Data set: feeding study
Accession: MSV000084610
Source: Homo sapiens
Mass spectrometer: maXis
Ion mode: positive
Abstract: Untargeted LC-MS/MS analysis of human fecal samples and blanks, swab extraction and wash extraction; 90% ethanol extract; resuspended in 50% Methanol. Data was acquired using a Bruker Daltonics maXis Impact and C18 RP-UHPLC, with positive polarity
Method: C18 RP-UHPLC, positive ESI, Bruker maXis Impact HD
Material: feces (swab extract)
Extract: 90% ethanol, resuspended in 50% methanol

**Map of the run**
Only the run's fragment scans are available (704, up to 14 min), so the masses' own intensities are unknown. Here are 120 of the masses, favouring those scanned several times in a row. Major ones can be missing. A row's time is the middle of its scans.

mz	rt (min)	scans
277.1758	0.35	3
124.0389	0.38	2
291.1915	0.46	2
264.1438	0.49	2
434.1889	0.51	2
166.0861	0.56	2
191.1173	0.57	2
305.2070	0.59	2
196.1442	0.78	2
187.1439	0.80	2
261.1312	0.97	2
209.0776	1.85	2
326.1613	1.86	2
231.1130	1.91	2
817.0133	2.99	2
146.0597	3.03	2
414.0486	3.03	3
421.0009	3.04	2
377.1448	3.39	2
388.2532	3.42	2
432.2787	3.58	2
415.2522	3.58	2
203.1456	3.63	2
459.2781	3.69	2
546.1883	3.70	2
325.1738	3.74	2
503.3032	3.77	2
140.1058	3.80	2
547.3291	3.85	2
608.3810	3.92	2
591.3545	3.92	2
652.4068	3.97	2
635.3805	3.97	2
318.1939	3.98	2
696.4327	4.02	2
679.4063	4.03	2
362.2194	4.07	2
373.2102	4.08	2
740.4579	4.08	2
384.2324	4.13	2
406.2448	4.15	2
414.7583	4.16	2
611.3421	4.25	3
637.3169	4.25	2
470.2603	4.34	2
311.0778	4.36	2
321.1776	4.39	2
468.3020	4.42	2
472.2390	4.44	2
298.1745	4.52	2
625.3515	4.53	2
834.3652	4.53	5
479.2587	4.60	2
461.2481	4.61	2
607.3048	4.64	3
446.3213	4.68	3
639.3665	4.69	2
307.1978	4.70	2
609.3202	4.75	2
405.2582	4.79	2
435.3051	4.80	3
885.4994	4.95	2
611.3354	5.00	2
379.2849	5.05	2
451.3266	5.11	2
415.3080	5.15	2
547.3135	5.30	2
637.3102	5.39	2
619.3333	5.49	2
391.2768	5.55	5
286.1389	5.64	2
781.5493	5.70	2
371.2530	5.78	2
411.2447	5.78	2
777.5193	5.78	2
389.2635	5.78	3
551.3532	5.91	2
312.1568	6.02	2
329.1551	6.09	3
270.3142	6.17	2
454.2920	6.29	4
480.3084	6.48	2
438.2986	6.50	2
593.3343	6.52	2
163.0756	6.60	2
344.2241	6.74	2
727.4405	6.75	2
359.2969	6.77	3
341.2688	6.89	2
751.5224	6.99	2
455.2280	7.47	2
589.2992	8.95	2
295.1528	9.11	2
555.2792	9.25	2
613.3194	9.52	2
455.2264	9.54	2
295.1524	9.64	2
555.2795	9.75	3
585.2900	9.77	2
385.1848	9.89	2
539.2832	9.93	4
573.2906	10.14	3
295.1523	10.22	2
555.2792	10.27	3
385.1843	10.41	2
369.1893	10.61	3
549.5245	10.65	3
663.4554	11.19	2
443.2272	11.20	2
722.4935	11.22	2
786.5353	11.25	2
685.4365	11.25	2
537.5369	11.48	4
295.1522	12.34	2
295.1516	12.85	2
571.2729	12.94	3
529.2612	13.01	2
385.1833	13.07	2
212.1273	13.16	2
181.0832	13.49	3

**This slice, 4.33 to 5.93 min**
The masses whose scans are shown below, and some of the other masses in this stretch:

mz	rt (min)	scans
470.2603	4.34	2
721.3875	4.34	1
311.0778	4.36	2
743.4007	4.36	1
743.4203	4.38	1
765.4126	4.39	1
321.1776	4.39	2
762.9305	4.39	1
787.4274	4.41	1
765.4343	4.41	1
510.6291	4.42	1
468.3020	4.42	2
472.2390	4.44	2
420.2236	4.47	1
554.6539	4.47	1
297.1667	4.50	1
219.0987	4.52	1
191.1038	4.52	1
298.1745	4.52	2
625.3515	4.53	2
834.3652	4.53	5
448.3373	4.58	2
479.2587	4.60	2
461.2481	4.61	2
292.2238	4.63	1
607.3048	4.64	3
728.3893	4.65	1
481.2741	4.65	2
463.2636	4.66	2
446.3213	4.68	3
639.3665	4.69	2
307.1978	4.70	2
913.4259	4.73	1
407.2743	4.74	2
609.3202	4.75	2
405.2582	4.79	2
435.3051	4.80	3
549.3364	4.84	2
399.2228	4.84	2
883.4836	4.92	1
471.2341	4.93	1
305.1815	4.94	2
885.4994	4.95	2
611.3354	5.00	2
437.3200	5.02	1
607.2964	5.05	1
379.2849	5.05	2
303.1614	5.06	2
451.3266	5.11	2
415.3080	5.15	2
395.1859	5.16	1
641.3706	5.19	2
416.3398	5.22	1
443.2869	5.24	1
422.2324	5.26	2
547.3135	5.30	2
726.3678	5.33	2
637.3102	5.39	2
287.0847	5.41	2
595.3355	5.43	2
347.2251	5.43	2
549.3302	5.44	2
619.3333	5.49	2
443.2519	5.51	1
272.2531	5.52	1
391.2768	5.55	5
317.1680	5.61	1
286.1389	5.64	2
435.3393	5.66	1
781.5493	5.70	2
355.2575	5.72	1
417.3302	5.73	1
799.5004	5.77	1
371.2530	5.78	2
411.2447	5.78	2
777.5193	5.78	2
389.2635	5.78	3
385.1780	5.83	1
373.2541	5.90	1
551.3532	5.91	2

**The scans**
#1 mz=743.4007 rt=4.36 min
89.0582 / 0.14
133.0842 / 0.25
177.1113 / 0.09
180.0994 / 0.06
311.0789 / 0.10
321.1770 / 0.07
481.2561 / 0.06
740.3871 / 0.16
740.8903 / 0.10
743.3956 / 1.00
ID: Small ions: 89.0582 C4H9O2+.

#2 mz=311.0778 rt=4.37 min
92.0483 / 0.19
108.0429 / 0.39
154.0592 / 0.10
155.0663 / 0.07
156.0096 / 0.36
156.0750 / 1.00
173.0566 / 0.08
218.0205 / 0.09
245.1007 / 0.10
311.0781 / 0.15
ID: Level 2: Sulfadimethoxine | C12H14N4O4S | [M+H]+ | n1c(NS(=O)(=O)c2ccc(N)cc2)cc(OC)nc1OC The spectrum does not separate it from Sulfadoxine (COc1ncnc(NS(=O)(=O)c2ccc(N)cc2)c1OC). Compound class: Benzene and substituted derivatives.
Fragment ions: 92.0483 C6H6N+; 154.0592 C6H8N3O2+ (loss of C6H7NO2S); 156.0750 C6H10N3O2+ (loss of C6H5NO2S); 218.0205 C6H8N3O4S+ (loss of C6H7N); 245.1007 C12H13N4O2+ (loss of H2O2S); 311.0781 precursor

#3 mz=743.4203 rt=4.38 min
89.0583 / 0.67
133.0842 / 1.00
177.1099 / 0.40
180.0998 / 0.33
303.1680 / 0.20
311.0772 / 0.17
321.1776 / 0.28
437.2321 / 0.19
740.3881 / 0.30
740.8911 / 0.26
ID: Small ions: 89.0583 C4H9O2+.

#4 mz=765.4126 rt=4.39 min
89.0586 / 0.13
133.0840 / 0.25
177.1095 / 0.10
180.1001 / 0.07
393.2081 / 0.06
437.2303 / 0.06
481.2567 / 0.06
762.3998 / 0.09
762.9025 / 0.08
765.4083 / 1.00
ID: Small ions: 89.0586 C4H9O2+.

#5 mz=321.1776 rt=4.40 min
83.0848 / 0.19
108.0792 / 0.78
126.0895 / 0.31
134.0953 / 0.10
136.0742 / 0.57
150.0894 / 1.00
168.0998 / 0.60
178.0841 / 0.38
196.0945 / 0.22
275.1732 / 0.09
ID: Likely formula C17H24N2O4 ([M+H]+, ion C17H25N2O4+).

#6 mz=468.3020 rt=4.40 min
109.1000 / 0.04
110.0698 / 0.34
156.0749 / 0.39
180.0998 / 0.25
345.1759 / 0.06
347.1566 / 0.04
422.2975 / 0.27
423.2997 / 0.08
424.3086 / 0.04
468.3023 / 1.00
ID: Ion formula probably C24H42N3O6+.
Fragment ions: 109.1000 C8H13+; 110.0698 C5H8N3+; 156.0749 C6H10N3O2+; 180.0998 C10H14NO2+; 422.2975 C23H40N3O4+ (loss of CH2O2); 468.3023 precursor

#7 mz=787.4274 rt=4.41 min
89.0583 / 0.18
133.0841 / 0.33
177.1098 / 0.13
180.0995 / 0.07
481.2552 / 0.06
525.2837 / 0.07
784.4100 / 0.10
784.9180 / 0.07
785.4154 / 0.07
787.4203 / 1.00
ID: Small ions: 89.0583 C4H9O2+.

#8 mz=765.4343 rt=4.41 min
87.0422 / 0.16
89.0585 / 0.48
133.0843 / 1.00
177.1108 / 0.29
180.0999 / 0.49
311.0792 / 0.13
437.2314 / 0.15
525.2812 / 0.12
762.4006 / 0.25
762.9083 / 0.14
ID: Small ions: 89.0585 C4H9O2+.

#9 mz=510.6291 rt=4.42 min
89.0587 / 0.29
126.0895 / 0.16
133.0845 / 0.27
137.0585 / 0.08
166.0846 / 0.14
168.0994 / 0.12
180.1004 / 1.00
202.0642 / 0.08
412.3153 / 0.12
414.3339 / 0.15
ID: Small ions: 89.0587 C4H9O2+.

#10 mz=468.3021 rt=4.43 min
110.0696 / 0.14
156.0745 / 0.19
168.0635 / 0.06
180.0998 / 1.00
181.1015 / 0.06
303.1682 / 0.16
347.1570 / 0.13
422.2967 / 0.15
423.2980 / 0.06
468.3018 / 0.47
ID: Ion formula probably C24H42N3O6+.
Fragment ions: 110.0696 C5H8N3+; 180.0998 C10H14NO2+; 422.2967 C23H40N3O4+ (loss of CH2O2); 468.3018 precursor

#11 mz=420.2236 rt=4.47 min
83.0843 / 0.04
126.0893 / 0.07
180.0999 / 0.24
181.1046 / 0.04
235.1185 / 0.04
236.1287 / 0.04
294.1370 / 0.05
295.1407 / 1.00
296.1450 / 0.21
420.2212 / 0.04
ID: Ion formula probably C25H30N3O3+.
Fragment ions: 83.0843 C6H11+; 180.0999 C10H14NO2+; 295.1407 C18H19N2O2+ (loss of C7H11NO)

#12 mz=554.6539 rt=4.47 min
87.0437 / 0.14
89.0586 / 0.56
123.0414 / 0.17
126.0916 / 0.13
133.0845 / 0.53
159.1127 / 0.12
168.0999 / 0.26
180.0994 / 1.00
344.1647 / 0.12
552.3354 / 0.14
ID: Small ions: 126.0916 C7H12NO+, 89.0586 C4H9O2+, 87.0437 C4H7O2+.

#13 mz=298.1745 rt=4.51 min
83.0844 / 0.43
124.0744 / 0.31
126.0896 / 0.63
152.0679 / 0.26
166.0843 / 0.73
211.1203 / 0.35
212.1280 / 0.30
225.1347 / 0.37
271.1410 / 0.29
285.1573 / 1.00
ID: Small ions: 83.0844 C6H11+.

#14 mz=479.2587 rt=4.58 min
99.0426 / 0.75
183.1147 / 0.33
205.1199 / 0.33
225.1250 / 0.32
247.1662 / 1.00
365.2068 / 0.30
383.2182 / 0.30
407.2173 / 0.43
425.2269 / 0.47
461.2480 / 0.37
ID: Likely formula C26H38O8 ([M+H]+, ion C26H39O8+).

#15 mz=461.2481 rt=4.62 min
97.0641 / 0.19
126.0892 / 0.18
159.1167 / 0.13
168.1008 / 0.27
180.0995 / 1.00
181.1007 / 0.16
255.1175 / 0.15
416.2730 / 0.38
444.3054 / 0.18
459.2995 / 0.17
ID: Ion formula probably C24H38NaO7+. This scan alone may not settle the call.
Fragment ions: 97.0641 C6H9O+; 159.1167 C12H15+; 255.1175 C11H20NaO5+

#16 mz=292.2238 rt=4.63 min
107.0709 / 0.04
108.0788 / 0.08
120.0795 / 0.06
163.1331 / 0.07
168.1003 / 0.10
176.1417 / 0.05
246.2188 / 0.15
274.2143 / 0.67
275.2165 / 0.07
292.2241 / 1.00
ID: Likely formula C18H29NO2 ([M+H]+, ion C18H30NO2+).
Fragment ions: 120.0795 C8H10N+ (loss of C10H20O2); 168.1003 C9H14NO2+ (loss of C9H16); 176.1417 C12H18N+ (loss of C6H12O2); 246.2188 C17H28N+ (loss of CH2O2); 274.2143 C18H28NO+ (loss of H2O); 292.2241 precursor

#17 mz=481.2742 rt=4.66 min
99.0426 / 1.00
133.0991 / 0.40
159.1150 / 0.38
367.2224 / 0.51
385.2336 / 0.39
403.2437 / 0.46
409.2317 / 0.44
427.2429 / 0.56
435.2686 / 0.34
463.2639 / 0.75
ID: Likely formula C26H40O8 ([M+H]+, ion C26H41O8+).

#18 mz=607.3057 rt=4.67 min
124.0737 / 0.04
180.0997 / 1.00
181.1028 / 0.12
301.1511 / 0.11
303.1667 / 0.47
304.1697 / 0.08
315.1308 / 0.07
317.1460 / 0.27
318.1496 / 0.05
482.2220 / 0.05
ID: Likely formula C33H42N4O7 ([M+H]+, ion C33H43N4O7+). Class: Tetrapyrroles and derivatives.

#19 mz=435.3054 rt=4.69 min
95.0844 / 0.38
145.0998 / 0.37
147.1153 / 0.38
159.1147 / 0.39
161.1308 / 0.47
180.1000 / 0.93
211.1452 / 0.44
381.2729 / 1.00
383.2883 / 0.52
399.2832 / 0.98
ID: Precursor loses 2 H2O to 399.2832, 3 H2O to 381.2729.

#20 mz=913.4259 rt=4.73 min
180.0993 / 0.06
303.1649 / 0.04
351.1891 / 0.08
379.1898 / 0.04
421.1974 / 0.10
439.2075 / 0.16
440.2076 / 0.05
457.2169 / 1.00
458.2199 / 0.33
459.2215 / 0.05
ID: Ion formula C52H65O14+; adduct and structure open.
Fragment ions: 421.1974 C26H29O5+; 439.2075 C26H31O6+

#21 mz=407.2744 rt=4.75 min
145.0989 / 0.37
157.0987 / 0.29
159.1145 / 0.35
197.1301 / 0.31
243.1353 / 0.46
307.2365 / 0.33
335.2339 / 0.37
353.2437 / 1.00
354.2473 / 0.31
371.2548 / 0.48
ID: Precursor loses 3 H2O to 353.2437.

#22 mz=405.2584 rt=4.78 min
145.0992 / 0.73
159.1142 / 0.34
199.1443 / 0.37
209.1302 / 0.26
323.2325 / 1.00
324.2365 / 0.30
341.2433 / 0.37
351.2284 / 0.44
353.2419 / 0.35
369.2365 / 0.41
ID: Precursor loses 2 H2O to 369.2365, CH2O2 + H2O to 341.2433. Formula candidates: C22H38NaO5+ 0.18.

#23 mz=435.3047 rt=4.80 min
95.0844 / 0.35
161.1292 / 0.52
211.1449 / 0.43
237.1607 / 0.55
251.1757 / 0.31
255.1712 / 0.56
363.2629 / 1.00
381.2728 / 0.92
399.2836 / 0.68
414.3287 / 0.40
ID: Precursor loses 2 H2O to 399.2836, 3 H2O to 381.2728. Formula candidates: C24H44NaO5+ 0.10.

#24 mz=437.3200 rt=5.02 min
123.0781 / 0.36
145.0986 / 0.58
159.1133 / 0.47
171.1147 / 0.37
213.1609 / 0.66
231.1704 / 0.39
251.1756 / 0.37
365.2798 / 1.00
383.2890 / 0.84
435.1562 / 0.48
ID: Precursor loses 3 H2O to 383.2890.

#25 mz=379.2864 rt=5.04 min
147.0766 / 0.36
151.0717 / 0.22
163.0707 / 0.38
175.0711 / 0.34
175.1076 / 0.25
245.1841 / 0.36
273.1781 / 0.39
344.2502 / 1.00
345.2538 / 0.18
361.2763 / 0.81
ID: Precursor loses H2O to 361.2763, H2O + NH3 to 344.2502.

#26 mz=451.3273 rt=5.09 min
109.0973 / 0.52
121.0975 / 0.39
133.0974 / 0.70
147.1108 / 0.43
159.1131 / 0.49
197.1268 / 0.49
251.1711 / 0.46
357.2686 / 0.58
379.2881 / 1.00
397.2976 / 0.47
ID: No annotation.

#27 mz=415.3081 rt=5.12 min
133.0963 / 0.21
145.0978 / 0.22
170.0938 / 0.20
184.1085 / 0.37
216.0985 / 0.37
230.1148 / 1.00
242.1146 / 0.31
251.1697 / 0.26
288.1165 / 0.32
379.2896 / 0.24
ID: Unknown.

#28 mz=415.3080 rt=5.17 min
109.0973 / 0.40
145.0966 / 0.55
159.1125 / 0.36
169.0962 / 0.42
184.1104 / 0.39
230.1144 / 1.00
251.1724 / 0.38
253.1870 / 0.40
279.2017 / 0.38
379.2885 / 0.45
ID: Not annotated.

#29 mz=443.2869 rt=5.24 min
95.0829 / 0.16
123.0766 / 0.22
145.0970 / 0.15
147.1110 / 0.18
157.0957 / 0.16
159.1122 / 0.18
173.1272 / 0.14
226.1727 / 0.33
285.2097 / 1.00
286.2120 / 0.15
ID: Small ions: 147.1110 C6H15N2O2+.

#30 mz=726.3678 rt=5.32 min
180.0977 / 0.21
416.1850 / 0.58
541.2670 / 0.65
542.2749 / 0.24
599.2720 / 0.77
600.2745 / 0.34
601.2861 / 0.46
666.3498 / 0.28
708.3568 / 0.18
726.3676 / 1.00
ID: Precursor loses H2O to 708.3568. Formula candidates: C36H56NO14+ 0.59. If C36H56NO14+: fragment formulas: 708.3568 C36H54NO13+, 666.3498 C34H52NO12+, 601.2861 C29H45O13+, 599.2720 C29H43O13+, 542.2749 C23H44NO13+.

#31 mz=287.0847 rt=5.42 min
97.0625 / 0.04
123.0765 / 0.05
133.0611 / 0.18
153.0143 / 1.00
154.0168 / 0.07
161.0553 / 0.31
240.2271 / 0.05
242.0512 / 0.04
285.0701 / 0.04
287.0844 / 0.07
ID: Formula candidates: C9H16N2NaO7+ 0.19.

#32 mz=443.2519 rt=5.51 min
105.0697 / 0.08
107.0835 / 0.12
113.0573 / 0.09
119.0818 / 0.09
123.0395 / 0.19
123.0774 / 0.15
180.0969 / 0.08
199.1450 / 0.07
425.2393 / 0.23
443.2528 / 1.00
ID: Precursor loses H2O to 425.2393. Small ions: 105.0697 C8H9+.

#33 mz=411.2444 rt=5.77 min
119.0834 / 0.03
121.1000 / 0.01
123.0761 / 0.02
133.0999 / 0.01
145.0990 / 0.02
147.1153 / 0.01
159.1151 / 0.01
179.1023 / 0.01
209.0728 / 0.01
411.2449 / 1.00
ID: Not annotated.

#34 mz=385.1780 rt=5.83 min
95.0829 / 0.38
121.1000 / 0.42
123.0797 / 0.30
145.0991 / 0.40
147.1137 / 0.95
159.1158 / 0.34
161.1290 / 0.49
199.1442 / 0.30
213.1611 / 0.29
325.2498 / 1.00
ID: Small ions: 159.1158 C12H15+.

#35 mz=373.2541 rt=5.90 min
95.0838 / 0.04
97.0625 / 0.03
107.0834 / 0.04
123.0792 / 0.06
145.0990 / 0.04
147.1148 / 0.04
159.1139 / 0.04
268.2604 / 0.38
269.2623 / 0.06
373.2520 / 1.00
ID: Unknown.

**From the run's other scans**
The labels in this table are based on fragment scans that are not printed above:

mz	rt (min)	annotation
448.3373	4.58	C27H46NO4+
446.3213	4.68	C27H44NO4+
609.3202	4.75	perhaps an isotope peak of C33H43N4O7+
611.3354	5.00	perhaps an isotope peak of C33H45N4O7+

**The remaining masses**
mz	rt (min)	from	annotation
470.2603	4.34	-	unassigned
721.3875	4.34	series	likely an ethoxylated polymer, in a series with steps of C2H4O
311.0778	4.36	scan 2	putatively Sulfadimethoxine or an isomer, C12H14N4O4S [M+H]+, often an added standard
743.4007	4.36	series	likely an ethoxylated polymer, in a series with steps of C2H4O
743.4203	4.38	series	likely an ethoxylated polymer, in a series with steps of C2H4O
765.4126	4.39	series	likely an ethoxylated polymer, in a series with steps of C2H4O
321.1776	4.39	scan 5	probably C17H24N2O4 [M+H]+
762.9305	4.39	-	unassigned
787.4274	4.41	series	likely an ethoxylated polymer, in a series with steps of C2H4O
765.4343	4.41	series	likely an ethoxylated polymer, in a series with steps of C2H4O
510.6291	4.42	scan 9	unassigned
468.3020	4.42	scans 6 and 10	tentatively C24H42N3O6+
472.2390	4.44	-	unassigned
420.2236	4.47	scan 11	tentatively C25H30N3O3+
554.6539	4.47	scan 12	unassigned
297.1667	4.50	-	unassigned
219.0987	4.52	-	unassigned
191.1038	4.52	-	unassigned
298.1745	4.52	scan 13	unassigned
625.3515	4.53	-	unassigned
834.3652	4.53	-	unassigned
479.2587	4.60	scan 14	probably C26H38O8 [M+H]+
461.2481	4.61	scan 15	tentatively C24H38NaO7+
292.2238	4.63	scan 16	probably C18H29NO2 [M+H]+
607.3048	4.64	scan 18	probably C33H42N4O7 [M+H]+
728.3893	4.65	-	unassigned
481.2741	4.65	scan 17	probably C26H40O8 [M+H]+
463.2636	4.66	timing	probably [M+H-H2O]+ of the molecule that gives 481.2741 (C26H40O8)
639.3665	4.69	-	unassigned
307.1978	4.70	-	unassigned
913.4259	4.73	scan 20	C52H65O14+
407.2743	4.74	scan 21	unassigned
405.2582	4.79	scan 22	unassigned
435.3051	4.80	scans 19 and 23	unassigned
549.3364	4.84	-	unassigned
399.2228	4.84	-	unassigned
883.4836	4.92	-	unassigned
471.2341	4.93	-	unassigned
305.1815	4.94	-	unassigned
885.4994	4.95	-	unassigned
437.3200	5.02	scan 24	unassigned
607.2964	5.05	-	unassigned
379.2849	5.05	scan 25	unassigned
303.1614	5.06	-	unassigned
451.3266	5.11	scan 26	unassigned
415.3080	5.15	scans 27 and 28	unassigned
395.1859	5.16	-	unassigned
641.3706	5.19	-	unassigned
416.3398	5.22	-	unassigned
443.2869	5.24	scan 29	unassigned
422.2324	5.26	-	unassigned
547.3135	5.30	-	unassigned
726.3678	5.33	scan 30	unassigned
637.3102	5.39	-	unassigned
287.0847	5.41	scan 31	unassigned
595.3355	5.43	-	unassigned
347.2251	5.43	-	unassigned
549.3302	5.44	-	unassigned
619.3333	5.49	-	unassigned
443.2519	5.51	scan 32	unassigned
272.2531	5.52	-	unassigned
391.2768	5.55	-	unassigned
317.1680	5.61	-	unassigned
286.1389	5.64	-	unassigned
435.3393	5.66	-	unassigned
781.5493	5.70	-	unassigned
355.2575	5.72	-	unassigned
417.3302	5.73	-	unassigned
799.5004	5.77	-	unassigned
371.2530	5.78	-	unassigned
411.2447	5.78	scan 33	unassigned
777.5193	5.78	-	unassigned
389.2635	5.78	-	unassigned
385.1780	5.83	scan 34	unassigned
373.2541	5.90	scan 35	unassigned
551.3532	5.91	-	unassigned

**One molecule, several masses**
- At 4.65 min, 2 masses probably come from one molecule, C26H40O8: 481.2741 [M+H]+ and 463.2636 [M+H-H2O]+.